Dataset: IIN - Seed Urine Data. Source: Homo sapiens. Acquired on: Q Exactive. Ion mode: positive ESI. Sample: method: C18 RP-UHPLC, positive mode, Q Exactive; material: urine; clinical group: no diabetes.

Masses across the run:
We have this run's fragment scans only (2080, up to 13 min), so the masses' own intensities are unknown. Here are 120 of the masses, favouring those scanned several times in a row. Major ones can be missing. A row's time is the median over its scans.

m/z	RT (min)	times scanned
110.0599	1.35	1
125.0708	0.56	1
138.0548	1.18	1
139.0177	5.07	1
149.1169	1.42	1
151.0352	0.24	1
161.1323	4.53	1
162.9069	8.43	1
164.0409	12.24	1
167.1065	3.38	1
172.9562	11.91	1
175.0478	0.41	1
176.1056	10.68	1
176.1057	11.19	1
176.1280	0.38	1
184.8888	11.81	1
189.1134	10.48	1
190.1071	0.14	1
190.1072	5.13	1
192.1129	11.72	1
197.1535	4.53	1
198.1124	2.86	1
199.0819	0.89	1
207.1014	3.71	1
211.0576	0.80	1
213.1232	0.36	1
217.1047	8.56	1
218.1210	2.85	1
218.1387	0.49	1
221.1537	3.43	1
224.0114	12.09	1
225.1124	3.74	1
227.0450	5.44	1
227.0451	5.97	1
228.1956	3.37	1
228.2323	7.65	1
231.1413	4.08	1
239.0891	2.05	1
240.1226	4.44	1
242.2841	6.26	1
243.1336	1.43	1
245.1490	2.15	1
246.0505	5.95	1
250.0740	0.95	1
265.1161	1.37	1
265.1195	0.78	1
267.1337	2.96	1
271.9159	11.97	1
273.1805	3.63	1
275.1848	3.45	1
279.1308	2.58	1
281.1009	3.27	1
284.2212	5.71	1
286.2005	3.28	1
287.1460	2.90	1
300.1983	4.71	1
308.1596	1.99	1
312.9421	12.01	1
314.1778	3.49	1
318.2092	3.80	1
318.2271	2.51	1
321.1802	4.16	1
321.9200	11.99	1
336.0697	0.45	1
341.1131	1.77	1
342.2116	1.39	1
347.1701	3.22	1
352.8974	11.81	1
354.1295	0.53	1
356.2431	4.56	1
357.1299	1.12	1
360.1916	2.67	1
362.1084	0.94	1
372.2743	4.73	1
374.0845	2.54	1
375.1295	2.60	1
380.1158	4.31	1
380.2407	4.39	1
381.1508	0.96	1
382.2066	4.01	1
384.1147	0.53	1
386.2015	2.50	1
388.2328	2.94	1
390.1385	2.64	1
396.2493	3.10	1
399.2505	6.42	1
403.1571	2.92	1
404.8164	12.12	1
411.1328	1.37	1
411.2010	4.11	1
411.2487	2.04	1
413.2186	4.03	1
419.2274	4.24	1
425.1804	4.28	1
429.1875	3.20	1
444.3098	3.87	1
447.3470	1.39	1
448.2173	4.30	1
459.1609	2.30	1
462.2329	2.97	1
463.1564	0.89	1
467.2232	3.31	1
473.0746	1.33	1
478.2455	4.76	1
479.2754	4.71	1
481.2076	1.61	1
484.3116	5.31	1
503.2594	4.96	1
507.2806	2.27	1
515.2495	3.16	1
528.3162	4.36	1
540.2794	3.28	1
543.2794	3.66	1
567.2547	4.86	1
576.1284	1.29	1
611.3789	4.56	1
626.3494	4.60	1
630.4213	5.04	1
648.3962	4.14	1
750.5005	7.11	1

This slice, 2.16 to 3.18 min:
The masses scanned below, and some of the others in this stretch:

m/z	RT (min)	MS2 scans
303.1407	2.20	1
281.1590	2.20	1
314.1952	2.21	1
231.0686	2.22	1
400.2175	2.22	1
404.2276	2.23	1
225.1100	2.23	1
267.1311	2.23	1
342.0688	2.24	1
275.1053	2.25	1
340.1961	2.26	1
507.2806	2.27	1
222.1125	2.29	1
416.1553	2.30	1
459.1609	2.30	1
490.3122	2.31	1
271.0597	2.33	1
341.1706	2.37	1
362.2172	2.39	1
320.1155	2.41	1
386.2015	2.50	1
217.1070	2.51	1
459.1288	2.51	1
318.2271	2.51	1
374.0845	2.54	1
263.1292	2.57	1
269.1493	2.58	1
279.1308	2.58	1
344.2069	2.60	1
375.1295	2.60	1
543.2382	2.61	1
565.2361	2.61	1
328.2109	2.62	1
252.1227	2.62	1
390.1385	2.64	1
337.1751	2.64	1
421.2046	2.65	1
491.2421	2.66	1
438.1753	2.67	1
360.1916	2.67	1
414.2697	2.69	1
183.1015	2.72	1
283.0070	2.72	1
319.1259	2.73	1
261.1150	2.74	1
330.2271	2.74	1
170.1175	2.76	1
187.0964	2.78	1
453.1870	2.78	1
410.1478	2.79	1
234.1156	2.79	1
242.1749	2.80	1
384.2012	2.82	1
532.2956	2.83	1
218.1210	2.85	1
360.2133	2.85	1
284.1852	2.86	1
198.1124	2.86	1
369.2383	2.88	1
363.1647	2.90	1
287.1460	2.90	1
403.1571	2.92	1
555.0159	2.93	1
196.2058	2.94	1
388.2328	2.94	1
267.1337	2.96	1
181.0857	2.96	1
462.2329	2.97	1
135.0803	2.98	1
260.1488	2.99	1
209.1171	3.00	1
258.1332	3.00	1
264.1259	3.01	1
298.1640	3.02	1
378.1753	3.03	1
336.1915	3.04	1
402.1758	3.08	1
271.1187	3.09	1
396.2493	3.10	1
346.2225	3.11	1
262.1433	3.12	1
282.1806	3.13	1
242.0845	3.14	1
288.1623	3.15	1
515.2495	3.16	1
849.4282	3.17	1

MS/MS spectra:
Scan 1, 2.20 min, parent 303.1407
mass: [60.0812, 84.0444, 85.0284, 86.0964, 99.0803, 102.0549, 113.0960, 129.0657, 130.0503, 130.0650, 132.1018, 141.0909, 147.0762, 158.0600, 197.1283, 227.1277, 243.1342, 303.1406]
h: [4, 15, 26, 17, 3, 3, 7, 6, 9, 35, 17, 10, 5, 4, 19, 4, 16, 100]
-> Low-mass fragments fit 147.0762 C5H11N2O3+, 141.0909 C8H13O2+, 132.1018 C6H14NO2+, 129.0657 C5H9N2O2+, 113.0960 C7H13O+, 102.0549 C4H8NO2+, 99.0803 C6H11O+, 86.0964 C5H12N+, 85.0284 C4H5O2+, 84.0444 C4H6NO+, 60.0812 C3H10N+.

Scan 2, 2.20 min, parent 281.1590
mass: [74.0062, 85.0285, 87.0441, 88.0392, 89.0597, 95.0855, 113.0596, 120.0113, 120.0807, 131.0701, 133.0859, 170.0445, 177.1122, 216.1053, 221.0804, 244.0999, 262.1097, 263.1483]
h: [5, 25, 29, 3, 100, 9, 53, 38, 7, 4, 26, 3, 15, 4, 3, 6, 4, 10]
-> Ion C12H25O7+, likely [M+H]+ of C12H24O7; structure open. Confidence 0.81.
Peaks: m/z 263.1483 C12H23O6+ (loss of H2O) | m/z 177.1122 C8H17O4+ | m/z 133.0859 C6H13O3+ | m/z 113.0596 C6H9O2+ | m/z 95.0855 C7H11+ | m/z 89.0597 C4H9O2+ | m/z 87.0441 C4H7O2+ | m/z 85.0285 C4H5O2+
Candidates for C12H24O7 [M+H]+, with the chance of each: OCCOC=COCCOCCOCCOCCO: 0.11 | 1,4,7,10,13,16-hexaoxacyclooctadecan-2-ol, OC1COCCOCCOCCOCCOCCO1: 0.05 | none of these: 0.84

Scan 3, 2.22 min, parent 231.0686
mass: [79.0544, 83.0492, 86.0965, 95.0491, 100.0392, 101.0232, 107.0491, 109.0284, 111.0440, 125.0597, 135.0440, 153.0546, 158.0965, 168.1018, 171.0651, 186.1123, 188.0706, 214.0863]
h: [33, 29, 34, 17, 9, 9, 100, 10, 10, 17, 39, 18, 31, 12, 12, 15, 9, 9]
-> Low-mass fragments fit 153.0546 C8H9O3+, 125.0597 C7H9O2+, 111.0440 C6H7O2+, 109.0284 C6H5O2+, 107.0491 C7H7O+, 101.0232 C4H5O3+, 95.0491 C6H7O+, 83.0492 C5H7O+, 79.0544 C6H7+.

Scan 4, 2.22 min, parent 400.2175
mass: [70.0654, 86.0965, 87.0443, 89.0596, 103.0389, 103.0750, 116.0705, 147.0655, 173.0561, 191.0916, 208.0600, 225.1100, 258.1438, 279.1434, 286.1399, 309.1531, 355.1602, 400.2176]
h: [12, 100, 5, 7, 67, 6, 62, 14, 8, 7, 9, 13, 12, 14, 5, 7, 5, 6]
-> Probably not a sample metabolite as such: magnesium adduct ion, MgC18H34NO7+. Confidence 0.54.

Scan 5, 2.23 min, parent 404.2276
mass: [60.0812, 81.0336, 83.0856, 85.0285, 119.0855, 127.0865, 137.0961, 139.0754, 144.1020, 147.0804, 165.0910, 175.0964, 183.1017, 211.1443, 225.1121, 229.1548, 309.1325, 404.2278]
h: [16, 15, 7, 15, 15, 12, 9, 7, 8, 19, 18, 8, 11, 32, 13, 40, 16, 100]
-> Ion formula probably C19H34NO8+. A better scan would help confirm this. Confidence 0.79.
Peaks: m/z 404.2278 C19H34NO8+ (precursor) | m/z 309.1325 C16H21O6+ | m/z 225.1121 C12H17O4+ | m/z 183.1017 C10H15O3+ | m/z 175.0964 C8H15O4+ | m/z 165.0910 C10H13O2+ | m/z 147.0804 C10H11O+ | m/z 139.0754 C8H11O2+ | m/z 137.0961 C9H13O+ | m/z 119.0855 C9H11+ | m/z 85.0285 C4H5O2+ | m/z 83.0856 C6H11+ | m/z 81.0336 C5H5O+

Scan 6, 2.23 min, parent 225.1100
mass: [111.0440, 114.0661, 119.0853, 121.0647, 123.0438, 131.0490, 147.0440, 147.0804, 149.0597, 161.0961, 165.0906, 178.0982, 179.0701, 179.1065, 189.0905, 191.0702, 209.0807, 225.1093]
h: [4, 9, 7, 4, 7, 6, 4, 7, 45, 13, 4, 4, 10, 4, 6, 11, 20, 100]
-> Ion formula C10H18NaO4+; adduct and structure open. This ion alone may not settle the call.

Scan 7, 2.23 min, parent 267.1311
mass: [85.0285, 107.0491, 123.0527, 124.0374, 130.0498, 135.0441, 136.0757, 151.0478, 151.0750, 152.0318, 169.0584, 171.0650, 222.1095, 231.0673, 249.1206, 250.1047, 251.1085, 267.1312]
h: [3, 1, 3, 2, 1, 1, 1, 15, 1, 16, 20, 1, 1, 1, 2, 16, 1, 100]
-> Likely hexanoylglutamine, CCCCCC(=O)NC(CCC(N)=O)C(=O)O or a close isomer (C11H20N2O4, [M+Na]+). Confidence 0.89. Class: Carboxylic acids and derivatives.
Peaks: m/z 267.1312 C11H20N2NaO4+ (precursor) | m/z 250.1047 C11H17NNaO4+ (loss of NH3) | m/z 249.1206 C11H18N2NaO3+ (loss of H2O) | m/z 222.1095 C10H17NNaO3+ (loss of CH3NO) | m/z 169.0584 C5H10N2NaO3+ (loss of C6H10O) | m/z 152.0318 C5H7NNaO3+ | m/z 151.0750 C9H11O2+ | m/z 151.0478 C5H8N2NaO2+ | m/z 136.0757 C8H10NO+ | m/z 135.0441 C8H7O2+ | m/z 130.0498 C5H8NO3+ | m/z 124.0374 C4H7NNaO2+ | m/z 123.0527 C4H8N2NaO+ | m/z 107.0491 C7H7O+ | m/z 85.0285 C4H5O2+
Candidates for C11H20N2O4 [M+Na]+, with the chance of each: hexanoylglutamine, CCCCCC(=O)NC(CCC(N)=O)C(=O)O: 0.36 | isocaproylglutamine, CC(C)CCC(=O)NC(CCC(N)=O)C(=O)O: 0.07 | none of these: 0.57

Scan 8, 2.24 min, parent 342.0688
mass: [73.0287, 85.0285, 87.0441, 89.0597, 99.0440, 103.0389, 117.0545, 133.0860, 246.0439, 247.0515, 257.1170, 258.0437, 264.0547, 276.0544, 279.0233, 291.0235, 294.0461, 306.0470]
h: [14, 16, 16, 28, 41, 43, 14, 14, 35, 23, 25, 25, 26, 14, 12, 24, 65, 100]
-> Probably not a sample metabolite as such: calcium adduct ion, CaC13H20NO5S+. Confidence 0.55.

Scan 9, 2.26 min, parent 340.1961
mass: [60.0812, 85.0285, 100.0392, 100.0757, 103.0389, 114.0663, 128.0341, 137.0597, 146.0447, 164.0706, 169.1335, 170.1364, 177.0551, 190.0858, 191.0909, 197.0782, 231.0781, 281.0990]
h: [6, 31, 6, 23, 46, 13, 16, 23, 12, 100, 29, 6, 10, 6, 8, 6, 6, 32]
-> Ion formula C14H30NO8+; adduct and structure open. A better scan would help confirm this. Confidence 0.92.
Peaks: m/z 191.0909 C8H15O5+ | m/z 177.0551 C10H9O3+ | m/z 164.0706 C9H10NO2+ | m/z 137.0597 C8H9O2+ | m/z 103.0389 C4H7O3+ | m/z 85.0285 C4H5O2+

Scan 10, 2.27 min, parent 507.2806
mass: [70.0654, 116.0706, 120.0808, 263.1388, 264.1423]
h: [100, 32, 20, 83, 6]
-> Tentative formulas, best first: C25H39N4O7+ 0.25. Low-mass fragments fit 120.0808 C8H10N+, 116.0706 C5H10NO2+, 70.0654 C4H8N+.

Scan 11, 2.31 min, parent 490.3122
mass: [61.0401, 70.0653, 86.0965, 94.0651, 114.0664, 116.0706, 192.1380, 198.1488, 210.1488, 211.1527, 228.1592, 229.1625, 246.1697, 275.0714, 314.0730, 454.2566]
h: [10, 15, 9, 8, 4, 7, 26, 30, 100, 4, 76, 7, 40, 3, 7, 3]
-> Tentative formulas, best first: C23H44N3O8+ 0.30. Low-mass fragments fit 116.0706 C5H10NO2+, 94.0651 C6H8N+, 86.0965 C5H12N+, 70.0653 C4H8N+.

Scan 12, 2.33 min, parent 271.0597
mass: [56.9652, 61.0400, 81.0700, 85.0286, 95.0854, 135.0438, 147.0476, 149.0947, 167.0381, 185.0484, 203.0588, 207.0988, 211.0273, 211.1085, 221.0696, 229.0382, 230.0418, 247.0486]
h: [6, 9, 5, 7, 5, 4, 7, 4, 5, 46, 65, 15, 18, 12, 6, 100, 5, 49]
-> Low-mass fragments fit 85.0286 C4H5O2+.

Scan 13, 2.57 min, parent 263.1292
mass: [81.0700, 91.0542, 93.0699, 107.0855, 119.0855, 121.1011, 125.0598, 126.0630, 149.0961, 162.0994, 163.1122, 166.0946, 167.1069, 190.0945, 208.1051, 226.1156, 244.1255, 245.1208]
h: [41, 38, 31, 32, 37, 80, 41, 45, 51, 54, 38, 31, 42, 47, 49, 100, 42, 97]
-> Low-mass fragments fit 167.1069 C10H15O2+, 163.1122 C11H15O+, 149.0961 C10H13O+, 125.0598 C7H9O2+, 121.1011 C9H13+, 119.0855 C9H11+, 107.0855 C8H11+, 93.0699 C7H9+, 91.0542 C7H7+, 81.0700 C6H9+.

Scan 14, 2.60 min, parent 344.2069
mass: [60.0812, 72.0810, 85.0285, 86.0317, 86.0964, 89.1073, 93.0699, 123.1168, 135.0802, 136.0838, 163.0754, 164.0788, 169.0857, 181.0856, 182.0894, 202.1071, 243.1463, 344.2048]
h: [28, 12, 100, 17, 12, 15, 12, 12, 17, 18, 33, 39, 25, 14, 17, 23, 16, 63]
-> Lipid: CAR 10:2;O2 (C17H29NO6, [M+H]+).
Peaks: m/z 344.2048 C17H30NO6+ (precursor) | m/z 202.1071 C9H16NO4+ | m/z 181.0856 C10H13O3+ | m/z 169.0857 C9H13O3+ | m/z 163.0754 C10H11O2+ | m/z 135.0802 C9H11O+ | m/z 123.1168 C9H15+ | m/z 93.0699 C7H9+ | m/z 86.0964 C5H12N+ | m/z 85.0285 C4H5O2+ | m/z 72.0810 C4H10N+ | m/z 60.0812 C3H10N+

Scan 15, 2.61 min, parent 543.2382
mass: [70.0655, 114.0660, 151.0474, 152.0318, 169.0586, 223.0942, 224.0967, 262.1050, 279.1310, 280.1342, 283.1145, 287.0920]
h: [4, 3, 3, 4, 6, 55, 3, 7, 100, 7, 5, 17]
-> Ion formula probably C24H40NaO12+. A better scan would help confirm this. Much of the strong signal is not assigned to this ion.

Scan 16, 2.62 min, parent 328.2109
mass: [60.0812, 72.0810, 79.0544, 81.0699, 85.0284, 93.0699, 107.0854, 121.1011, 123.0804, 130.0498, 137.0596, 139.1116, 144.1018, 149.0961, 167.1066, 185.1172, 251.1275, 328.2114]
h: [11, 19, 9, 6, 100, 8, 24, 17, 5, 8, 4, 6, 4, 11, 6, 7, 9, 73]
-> [M+H]+ of CAR 10:2;O, C17H29NO5 (rule-based lipid annotation).
Peaks: m/z 328.2114 C17H30NO5+ (precursor) | m/z 251.1275 C14H19O4+ | m/z 185.1172 C10H17O3+ | m/z 167.1066 C10H15O2+ | m/z 149.0961 C10H13O+ | m/z 144.1018 C7H14NO2+ | m/z 139.1116 C9H15O+ | m/z 130.0498 C5H8NO3+ | m/z 123.0804 C8H11O+ | m/z 121.1011 C9H13+ | m/z 107.0854 C8H11+ | m/z 93.0699 C7H9+ | m/z 85.0284 C4H5O2+ | m/z 81.0699 C6H9+ | m/z 79.0544 C6H7+ | m/z 72.0810 C4H10N+ | m/z 60.0812 C3H10N+

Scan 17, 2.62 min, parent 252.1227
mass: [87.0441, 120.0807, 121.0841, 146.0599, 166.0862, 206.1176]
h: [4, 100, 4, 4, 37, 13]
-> Ion C13H18NO4+, likely [M+H]+ of C13H17NO4; structure open. Confidence 0.99. Class: Carboxylic acids and derivatives.
Peaks: m/z 206.1176 C12H16NO2+ (loss of CH2O2) | m/z 166.0862 C9H12NO2+ (loss of C4H6O2) | m/z 120.0807 C8H10N+ | m/z 87.0441 C4H7O2+

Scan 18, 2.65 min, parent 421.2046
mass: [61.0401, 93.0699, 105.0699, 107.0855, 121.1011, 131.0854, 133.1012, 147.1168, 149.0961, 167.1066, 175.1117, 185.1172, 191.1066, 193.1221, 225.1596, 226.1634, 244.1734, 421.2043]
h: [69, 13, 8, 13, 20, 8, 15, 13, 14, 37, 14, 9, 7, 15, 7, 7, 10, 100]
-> Ion formula probably C19H33O10+. This ion alone may not settle the call. Confidence 0.53.
Peaks: m/z 421.2043 C19H33O10+ (precursor) | m/z 193.1221 C12H17O2+ | m/z 191.1066 C12H15O2+ | m/z 185.1172 C10H17O3+ | m/z 175.1117 C12H15O+ | m/z 167.1066 C10H15O2+ | m/z 149.0961 C10H13O+ | m/z 147.1168 C11H15+ | m/z 133.1012 C10H13+ | m/z 131.0854 C10H11+ | m/z 121.1011 C9H13+ | m/z 107.0855 C8H11+ | m/z 105.0699 C8H9+ | m/z 93.0699 C7H9+

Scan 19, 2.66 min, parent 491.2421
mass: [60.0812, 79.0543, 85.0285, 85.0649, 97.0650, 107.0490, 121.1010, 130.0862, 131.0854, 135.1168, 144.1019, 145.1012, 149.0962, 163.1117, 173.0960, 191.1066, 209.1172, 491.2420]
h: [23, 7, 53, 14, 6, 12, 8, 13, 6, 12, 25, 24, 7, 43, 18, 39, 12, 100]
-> Tentative formulas, best first: C22H39N2O8S+ 0.12. Low-mass fragments fit 163.1117 C11H15O+, 149.0962 C10H13O+, 145.1012 C11H13+, 144.1019 C7H14NO2+, 135.1168 C10H15+, 131.0854 C10H11+, 130.0862 C6H12NO2+, 121.1010 C9H13+, 107.0490 C7H7O+, 97.0650 C6H9O+, 85.0649 C5H9O+, 85.0285 C4H5O2+, 79.0543 C6H7+, 60.0812 C3H10N+.

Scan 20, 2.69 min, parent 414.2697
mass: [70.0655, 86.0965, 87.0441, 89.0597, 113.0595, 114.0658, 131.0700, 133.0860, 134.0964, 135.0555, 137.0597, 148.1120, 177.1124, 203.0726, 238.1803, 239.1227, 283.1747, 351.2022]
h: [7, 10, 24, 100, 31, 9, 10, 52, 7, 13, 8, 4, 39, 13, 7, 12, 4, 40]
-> Ion formula probably C18H40NO9+. This ion alone may not settle the call. Confidence 0.83.
Peaks: m/z 351.2022 C16H31O8+ | m/z 283.1747 C12H27O7+ | m/z 177.1124 C8H17O4+ | m/z 148.1120 C10H14N+ | m/z 137.0597 C8H9O2+ | m/z 134.0964 C9H12N+ | m/z 133.0860 C6H13O3+ | m/z 131.0700 C6H11O3+ | m/z 113.0595 C6H9O2+ | m/z 89.0597 C4H9O2+ | m/z 87.0441 C4H7O2+ | m/z 86.0965 C5H12N+ | m/z 70.0655 C4H8N+

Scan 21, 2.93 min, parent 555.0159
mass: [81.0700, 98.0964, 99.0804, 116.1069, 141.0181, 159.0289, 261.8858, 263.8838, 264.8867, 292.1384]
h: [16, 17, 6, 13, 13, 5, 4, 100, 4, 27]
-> Low-mass fragments fit 159.0289 C6H7O5+, 116.1069 C6H14NO+, 99.0804 C6H11O+, 98.0964 C6H12N+, 81.0700 C6H9+.

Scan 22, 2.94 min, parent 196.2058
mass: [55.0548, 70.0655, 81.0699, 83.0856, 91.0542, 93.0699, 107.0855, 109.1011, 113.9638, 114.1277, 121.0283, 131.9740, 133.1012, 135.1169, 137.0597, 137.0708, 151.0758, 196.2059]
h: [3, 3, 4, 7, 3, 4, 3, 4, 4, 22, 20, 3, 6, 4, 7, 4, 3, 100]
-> Likely N,N-Dicyclohexylmethylamine, CN(C1CCCCC1)C1CCCCC1 or a close isomer (C13H25N, [M+H]+).

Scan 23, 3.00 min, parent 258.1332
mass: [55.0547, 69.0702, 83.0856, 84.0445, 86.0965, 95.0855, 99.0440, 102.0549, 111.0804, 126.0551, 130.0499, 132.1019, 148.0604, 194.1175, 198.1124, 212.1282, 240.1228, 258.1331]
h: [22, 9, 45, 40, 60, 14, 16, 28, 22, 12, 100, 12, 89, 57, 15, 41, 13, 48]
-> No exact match. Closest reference: Glu-C6:0, CCCCCC(=O)NC(CCC(=O)O)C(=O)O ([M+H]+ 246.1336), shifted by +12.0000 (+C). (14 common, 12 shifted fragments) Formula C12H19NO5, [M+H]+. Treat the relationship as a lead only.
Peaks: m/z 258.1331 C12H20NO5+ (precursor) | m/z 240.1228 C12H18NO4+ (loss of H2O) | m/z 212.1282 C11H18NO3+ (loss of CH2O2) | m/z 194.1175 C11H16NO2+ (loss of CH2O2 + H2O) | m/z 148.0604 C5H10NO4+ | m/z 132.1019 C6H14NO2+ | m/z 130.0499 C5H8NO3+ | m/z 126.0551 C6H8NO2+ | m/z 111.0804 C7H11O+ | m/z 102.0549 C4H8NO2+ | m/z 99.0440 C5H7O2+ | m/z 86.0965 C5H12N+ | m/z 84.0445 C4H6NO+ | m/z 83.0856 C6H11+ | m/z 69.0702 C5H9+

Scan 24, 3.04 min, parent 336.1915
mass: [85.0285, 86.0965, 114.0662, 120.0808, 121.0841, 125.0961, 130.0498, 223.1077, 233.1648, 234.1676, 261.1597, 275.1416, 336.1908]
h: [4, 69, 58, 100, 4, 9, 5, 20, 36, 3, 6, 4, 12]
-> Ion C17H26N3O4+, likely [M+H]+ of C17H25N3O4; structure open. Confidence 0.96. Class: Polypeptides.
Peaks: m/z 336.1908 C17H26N3O4+ (precursor) | m/z 261.1597 C15H21N2O2+ (loss of C2H5NO2) | m/z 233.1648 C14H21N2O+ | m/z 223.1077 C11H15N2O3+ | m/z 130.0498 C5H8NO3+ | m/z 125.0961 C8H13O+ | m/z 120.0808 C8H10N+ | m/z 114.0662 C4H8N3O+ | m/z 86.0965 C5H12N+ | m/z 85.0285 C4H5O2+
Candidates for C17H25N3O4 [M+H]+, with the chance of each: Ile-Phe-Gly, CCC(C)C(N)C(=O)NC(Cc1ccccc1)C(=O)NCC(=O)O: 0.48 | none of these: 0.52

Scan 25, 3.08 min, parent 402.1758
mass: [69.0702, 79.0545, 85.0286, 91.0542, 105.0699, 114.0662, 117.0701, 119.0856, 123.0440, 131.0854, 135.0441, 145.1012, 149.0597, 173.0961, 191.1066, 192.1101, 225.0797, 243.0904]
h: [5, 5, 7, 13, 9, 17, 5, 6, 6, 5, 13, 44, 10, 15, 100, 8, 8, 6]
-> Ion C18H28NO9+, likely [M+NH4]+ of C18H24O9; structure open. Confidence 0.95.
Peaks: m/z 191.1066 C12H15O2+ | m/z 173.0961 C12H13O+ | m/z 149.0597 C9H9O2+ | m/z 145.1012 C11H13+ | m/z 135.0441 C8H7O2+ | m/z 131.0854 C10H11+ | m/z 123.0440 C7H7O2+ | m/z 119.0856 C9H11+ | m/z 117.0701 C9H9+ | m/z 105.0699 C8H9+ | m/z 91.0542 C7H7+ | m/z 85.0286 C4H5O2+ | m/z 79.0545 C6H7+ | m/z 69.0702 C5H9+

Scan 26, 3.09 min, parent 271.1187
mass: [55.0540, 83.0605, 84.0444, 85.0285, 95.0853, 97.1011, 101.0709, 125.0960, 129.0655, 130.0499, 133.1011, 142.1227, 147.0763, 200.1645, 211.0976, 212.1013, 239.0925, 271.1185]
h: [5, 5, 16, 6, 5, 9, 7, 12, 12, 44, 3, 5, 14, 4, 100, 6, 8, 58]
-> Precursor loses C2H4O2 to 211.0976. Low-mass fragments fit 147.0763 C5H11N2O3+, 129.0655 C5H9N2O2+, 125.0960 C8H13O+, 101.0709 C4H9N2O+, 97.1011 C7H13+, 95.0853 C7H11+, 85.0285 C4H5O2+, 84.0444 C4H6NO+.

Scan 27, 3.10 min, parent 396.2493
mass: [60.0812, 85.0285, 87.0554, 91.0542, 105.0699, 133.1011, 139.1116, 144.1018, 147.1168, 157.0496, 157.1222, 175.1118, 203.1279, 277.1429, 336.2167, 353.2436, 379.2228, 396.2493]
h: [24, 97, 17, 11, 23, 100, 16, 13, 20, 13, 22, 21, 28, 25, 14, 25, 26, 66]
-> Level 4: C20H33N3O5 | [M+H]+.
Peaks: m/z 396.2493 C20H34N3O5+ (precursor) | m/z 379.2228 C20H31N2O5+ (loss of NH3) | m/z 353.2436 C19H33N2O4+ (loss of HNCO) | m/z 336.2167 C19H30NO4+ (loss of CH4N2O) | m/z 277.1429 C16H21O4+ | m/z 203.1279 C10H19O4+ | m/z 175.1118 C12H15O+ | m/z 157.1222 C9H17O2+ | m/z 157.0496 C7H9O4+ | m/z 147.1168 C11H15+ | m/z 144.1018 C7H14NO2+ | m/z 139.1116 C9H15O+ | m/z 133.1011 C10H13+ | m/z 105.0699 C8H9+ | m/z 91.0542 C7H7+ | m/z 87.0554 C3H7N2O+ | m/z 85.0285 C4H5O2+ | m/z 60.0812 C3H10N+

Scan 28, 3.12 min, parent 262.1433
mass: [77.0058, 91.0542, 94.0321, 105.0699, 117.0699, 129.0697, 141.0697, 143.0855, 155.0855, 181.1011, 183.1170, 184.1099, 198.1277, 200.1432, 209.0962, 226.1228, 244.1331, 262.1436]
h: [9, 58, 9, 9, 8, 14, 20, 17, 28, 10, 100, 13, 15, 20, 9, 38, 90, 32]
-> Ion C15H20NO3+, likely [M+H]+ of C15H19NO3; structure open. Confidence 0.96.
Peaks: m/z 262.1436 C15H20NO3+ (precursor) | m/z 244.1331 C15H18NO2+ (loss of H2O) | m/z 226.1228 C15H16NO+ (loss of 2 H2O) | m/z 209.0962 C15H13O+ (loss of 2 H2O + NH3) | m/z 200.1432 C14H18N+ (loss of CH2O3) | m/z 198.1277 C14H16N+ (loss of CH2O2 + H2O) | m/z 183.1170 C14H15+ (loss of CH5NO3) | m/z 181.1011 C14H13+ | m/z 155.0855 C12H11+ | m/z 143.0855 C11H11+ | m/z 141.0697 C11H9+ | m/z 129.0697 C10H9+ | m/z 117.0699 C9H9+ | m/z 105.0699 C8H9+ | m/z 91.0542 C7H7+

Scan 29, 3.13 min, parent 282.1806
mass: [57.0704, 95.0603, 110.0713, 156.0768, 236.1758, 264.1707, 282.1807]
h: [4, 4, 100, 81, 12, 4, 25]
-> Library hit: CCCCCCCC(=O)NC(Cc1c[nH]cn1)C(=O)O; C14H23N3O3; [M+H]+. Alternative with the same formula: His-C8:0 (CCCCCCCC(=O)NC(Cc1ncc[nH]1)C(=O)O).
Peaks: m/z 282.1807 C14H24N3O3+ (precursor) | m/z 264.1707 C14H22N3O2+ (loss of H2O) | m/z 236.1758 C13H22N3O+ (loss of CH2O2) | m/z 156.0768 C6H10N3O2+ | m/z 110.0713 C5H8N3+ | m/z 95.0603 C5H7N2+

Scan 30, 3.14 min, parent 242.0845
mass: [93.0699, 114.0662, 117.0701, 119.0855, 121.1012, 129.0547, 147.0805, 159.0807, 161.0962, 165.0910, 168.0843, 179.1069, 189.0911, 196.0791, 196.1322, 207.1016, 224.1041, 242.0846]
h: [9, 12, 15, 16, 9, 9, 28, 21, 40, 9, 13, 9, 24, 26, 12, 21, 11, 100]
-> Ion formula probably C11H16NO3S+. A better scan would help confirm this. Confidence 0.81.
Peaks: m/z 242.0846 C11H16NO3S+ (precursor) | m/z 196.0791 C10H14NOS+ (loss of CH2O2) | m/z 179.1069 C11H15O2+ (loss of HNOS) | m/z 168.0843 C9H14NS+ (loss of C2H2O3) | m/z 165.0910 C10H13O2+ (loss of CH3NOS) | m/z 161.0962 C11H13O+ (loss of H3NO2S) | m/z 159.0807 C11H11O+ | m/z 147.0805 C10H11O+ (loss of CH5NO2S) | m/z 129.0547 C6H9O3+ | m/z 121.1012 C9H13+ | m/z 119.0855 C9H11+ | m/z 117.0701 C9H9+ | m/z 93.0699 C7H9+

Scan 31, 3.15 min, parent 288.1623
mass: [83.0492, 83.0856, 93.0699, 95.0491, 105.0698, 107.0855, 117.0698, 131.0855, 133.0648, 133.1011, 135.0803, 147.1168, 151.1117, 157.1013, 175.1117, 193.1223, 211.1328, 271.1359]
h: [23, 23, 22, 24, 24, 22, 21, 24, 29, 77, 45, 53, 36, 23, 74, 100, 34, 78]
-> Level 4: C14H26NO3S+.
Peaks: m/z 271.1359 C14H23O3S+ (loss of NH3) | m/z 211.1328 C12H19O3+ (loss of C2H7NS) | m/z 193.1223 C12H17O2+ | m/z 175.1117 C12H15O+ | m/z 157.1013 C12H13+ | m/z 151.1117 C10H15O+ | m/z 147.1168 C11H15+ | m/z 135.0803 C9H11O+ | m/z 133.1011 C10H13+ | m/z 133.0648 C9H9O+ | m/z 131.0855 C10H11+ | m/z 117.0698 C9H9+ | m/z 107.0855 C8H11+ | m/z 105.0698 C8H9+ | m/z 95.0491 C6H7O+ | m/z 93.0699 C7H9+ | m/z 83.0856 C6H11+ | m/z 83.0492 C5H7O+

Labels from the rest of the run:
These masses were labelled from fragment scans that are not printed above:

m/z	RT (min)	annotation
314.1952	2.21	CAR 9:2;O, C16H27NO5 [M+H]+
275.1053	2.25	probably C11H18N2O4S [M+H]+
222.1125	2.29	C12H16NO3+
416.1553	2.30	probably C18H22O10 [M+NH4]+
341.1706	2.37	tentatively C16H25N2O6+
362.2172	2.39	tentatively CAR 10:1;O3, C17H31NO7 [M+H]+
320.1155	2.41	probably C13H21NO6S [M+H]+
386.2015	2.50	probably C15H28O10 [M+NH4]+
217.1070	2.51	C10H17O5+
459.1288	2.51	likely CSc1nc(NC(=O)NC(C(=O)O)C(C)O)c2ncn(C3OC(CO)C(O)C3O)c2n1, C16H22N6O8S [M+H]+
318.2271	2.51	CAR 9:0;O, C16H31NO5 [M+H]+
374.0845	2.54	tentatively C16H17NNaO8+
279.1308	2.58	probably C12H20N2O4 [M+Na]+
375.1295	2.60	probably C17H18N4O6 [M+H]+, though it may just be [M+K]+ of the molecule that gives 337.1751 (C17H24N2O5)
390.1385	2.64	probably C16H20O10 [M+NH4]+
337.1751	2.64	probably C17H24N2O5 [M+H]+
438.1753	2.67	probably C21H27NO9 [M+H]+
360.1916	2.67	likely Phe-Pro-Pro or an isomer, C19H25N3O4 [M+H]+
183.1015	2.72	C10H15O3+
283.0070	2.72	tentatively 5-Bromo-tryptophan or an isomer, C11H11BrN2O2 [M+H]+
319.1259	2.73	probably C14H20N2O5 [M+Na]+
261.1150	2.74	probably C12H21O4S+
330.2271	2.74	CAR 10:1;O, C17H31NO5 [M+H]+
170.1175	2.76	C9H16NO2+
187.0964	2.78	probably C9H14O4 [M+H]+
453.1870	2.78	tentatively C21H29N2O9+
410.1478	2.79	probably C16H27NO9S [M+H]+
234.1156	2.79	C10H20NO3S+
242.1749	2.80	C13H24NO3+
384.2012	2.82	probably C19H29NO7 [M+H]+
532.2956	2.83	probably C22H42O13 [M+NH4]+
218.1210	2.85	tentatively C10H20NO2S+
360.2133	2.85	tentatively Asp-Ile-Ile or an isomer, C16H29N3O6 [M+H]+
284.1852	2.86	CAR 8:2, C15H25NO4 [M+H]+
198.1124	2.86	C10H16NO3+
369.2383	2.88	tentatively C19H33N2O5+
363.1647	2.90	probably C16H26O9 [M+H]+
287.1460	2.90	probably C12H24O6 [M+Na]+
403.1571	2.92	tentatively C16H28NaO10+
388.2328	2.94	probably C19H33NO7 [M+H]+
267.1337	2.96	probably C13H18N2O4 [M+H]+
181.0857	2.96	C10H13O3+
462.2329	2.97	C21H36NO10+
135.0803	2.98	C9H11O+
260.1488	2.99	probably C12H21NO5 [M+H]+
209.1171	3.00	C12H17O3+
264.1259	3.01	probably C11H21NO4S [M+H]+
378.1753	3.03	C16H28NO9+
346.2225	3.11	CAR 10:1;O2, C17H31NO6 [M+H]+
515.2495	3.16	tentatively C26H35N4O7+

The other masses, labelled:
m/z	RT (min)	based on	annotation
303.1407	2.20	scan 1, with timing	probably [M+Na]+ of the molecule that gives 281.1590 (C12H24O7)
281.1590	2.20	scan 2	probably C12H24O7 [M+H]+
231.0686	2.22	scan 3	no label
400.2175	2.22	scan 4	probably a magnesium adduct ion
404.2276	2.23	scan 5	tentatively C19H34NO8+
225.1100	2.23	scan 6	probably C10H18NaO4+
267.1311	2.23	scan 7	likely hexanoylglutamine or an isomer, C11H20N2O4 [M+Na]+
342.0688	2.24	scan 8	probably a calcium adduct ion
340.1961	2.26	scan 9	probably C14H30NO8+
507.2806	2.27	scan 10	no label
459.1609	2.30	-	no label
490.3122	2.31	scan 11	no label
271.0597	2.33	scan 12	no label
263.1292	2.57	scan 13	no label
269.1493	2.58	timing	probably [M+NH4]+ of the molecule that gives 252.1227 (C13H17NO4)
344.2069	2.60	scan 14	CAR 10:2;O2, C17H29NO6 [M+H]+
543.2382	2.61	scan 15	tentatively C24H40NaO12+ (the spectrum may be mixed)
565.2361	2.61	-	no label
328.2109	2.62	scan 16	CAR 10:2;O, C17H29NO5 [M+H]+
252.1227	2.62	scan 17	probably C13H17NO4 [M+H]+
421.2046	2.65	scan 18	tentatively C19H33O10+
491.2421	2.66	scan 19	no label
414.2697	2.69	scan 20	tentatively C18H40NO9+
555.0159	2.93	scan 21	no label
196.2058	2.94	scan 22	likely N,N-Dicyclohexylmethylamine or an isomer, C13H25N [M+H]+, usually a lab contaminant
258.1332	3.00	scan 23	probably C12H19NO5 [M+H]+
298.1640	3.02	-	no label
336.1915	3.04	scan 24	probably C17H25N3O4 [M+H]+
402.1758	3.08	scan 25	probably C18H24O9 [M+NH4]+
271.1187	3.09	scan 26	no label
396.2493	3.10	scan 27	probably C20H33N3O5 [M+H]+
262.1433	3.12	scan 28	probably C15H19NO3 [M+H]+
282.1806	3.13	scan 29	putatively CCCCCCCC(=O)NC(Cc1c[nH]cn1)C(=O)O or an isomer, C14H23N3O3 [M+H]+
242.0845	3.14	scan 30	tentatively C11H16NO3S+
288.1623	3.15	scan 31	C14H26NO3S+
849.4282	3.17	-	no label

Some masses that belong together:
- At 2.20 min, 2 masses probably come from one molecule, C12H24O7: 281.1590 [M+H]+ and 303.1407 [M+Na]+.
- At 2.62 min, 2 masses probably come from one molecule, C13H17NO4: 252.1227 [M+H]+ and 269.1493 [M+NH4]+.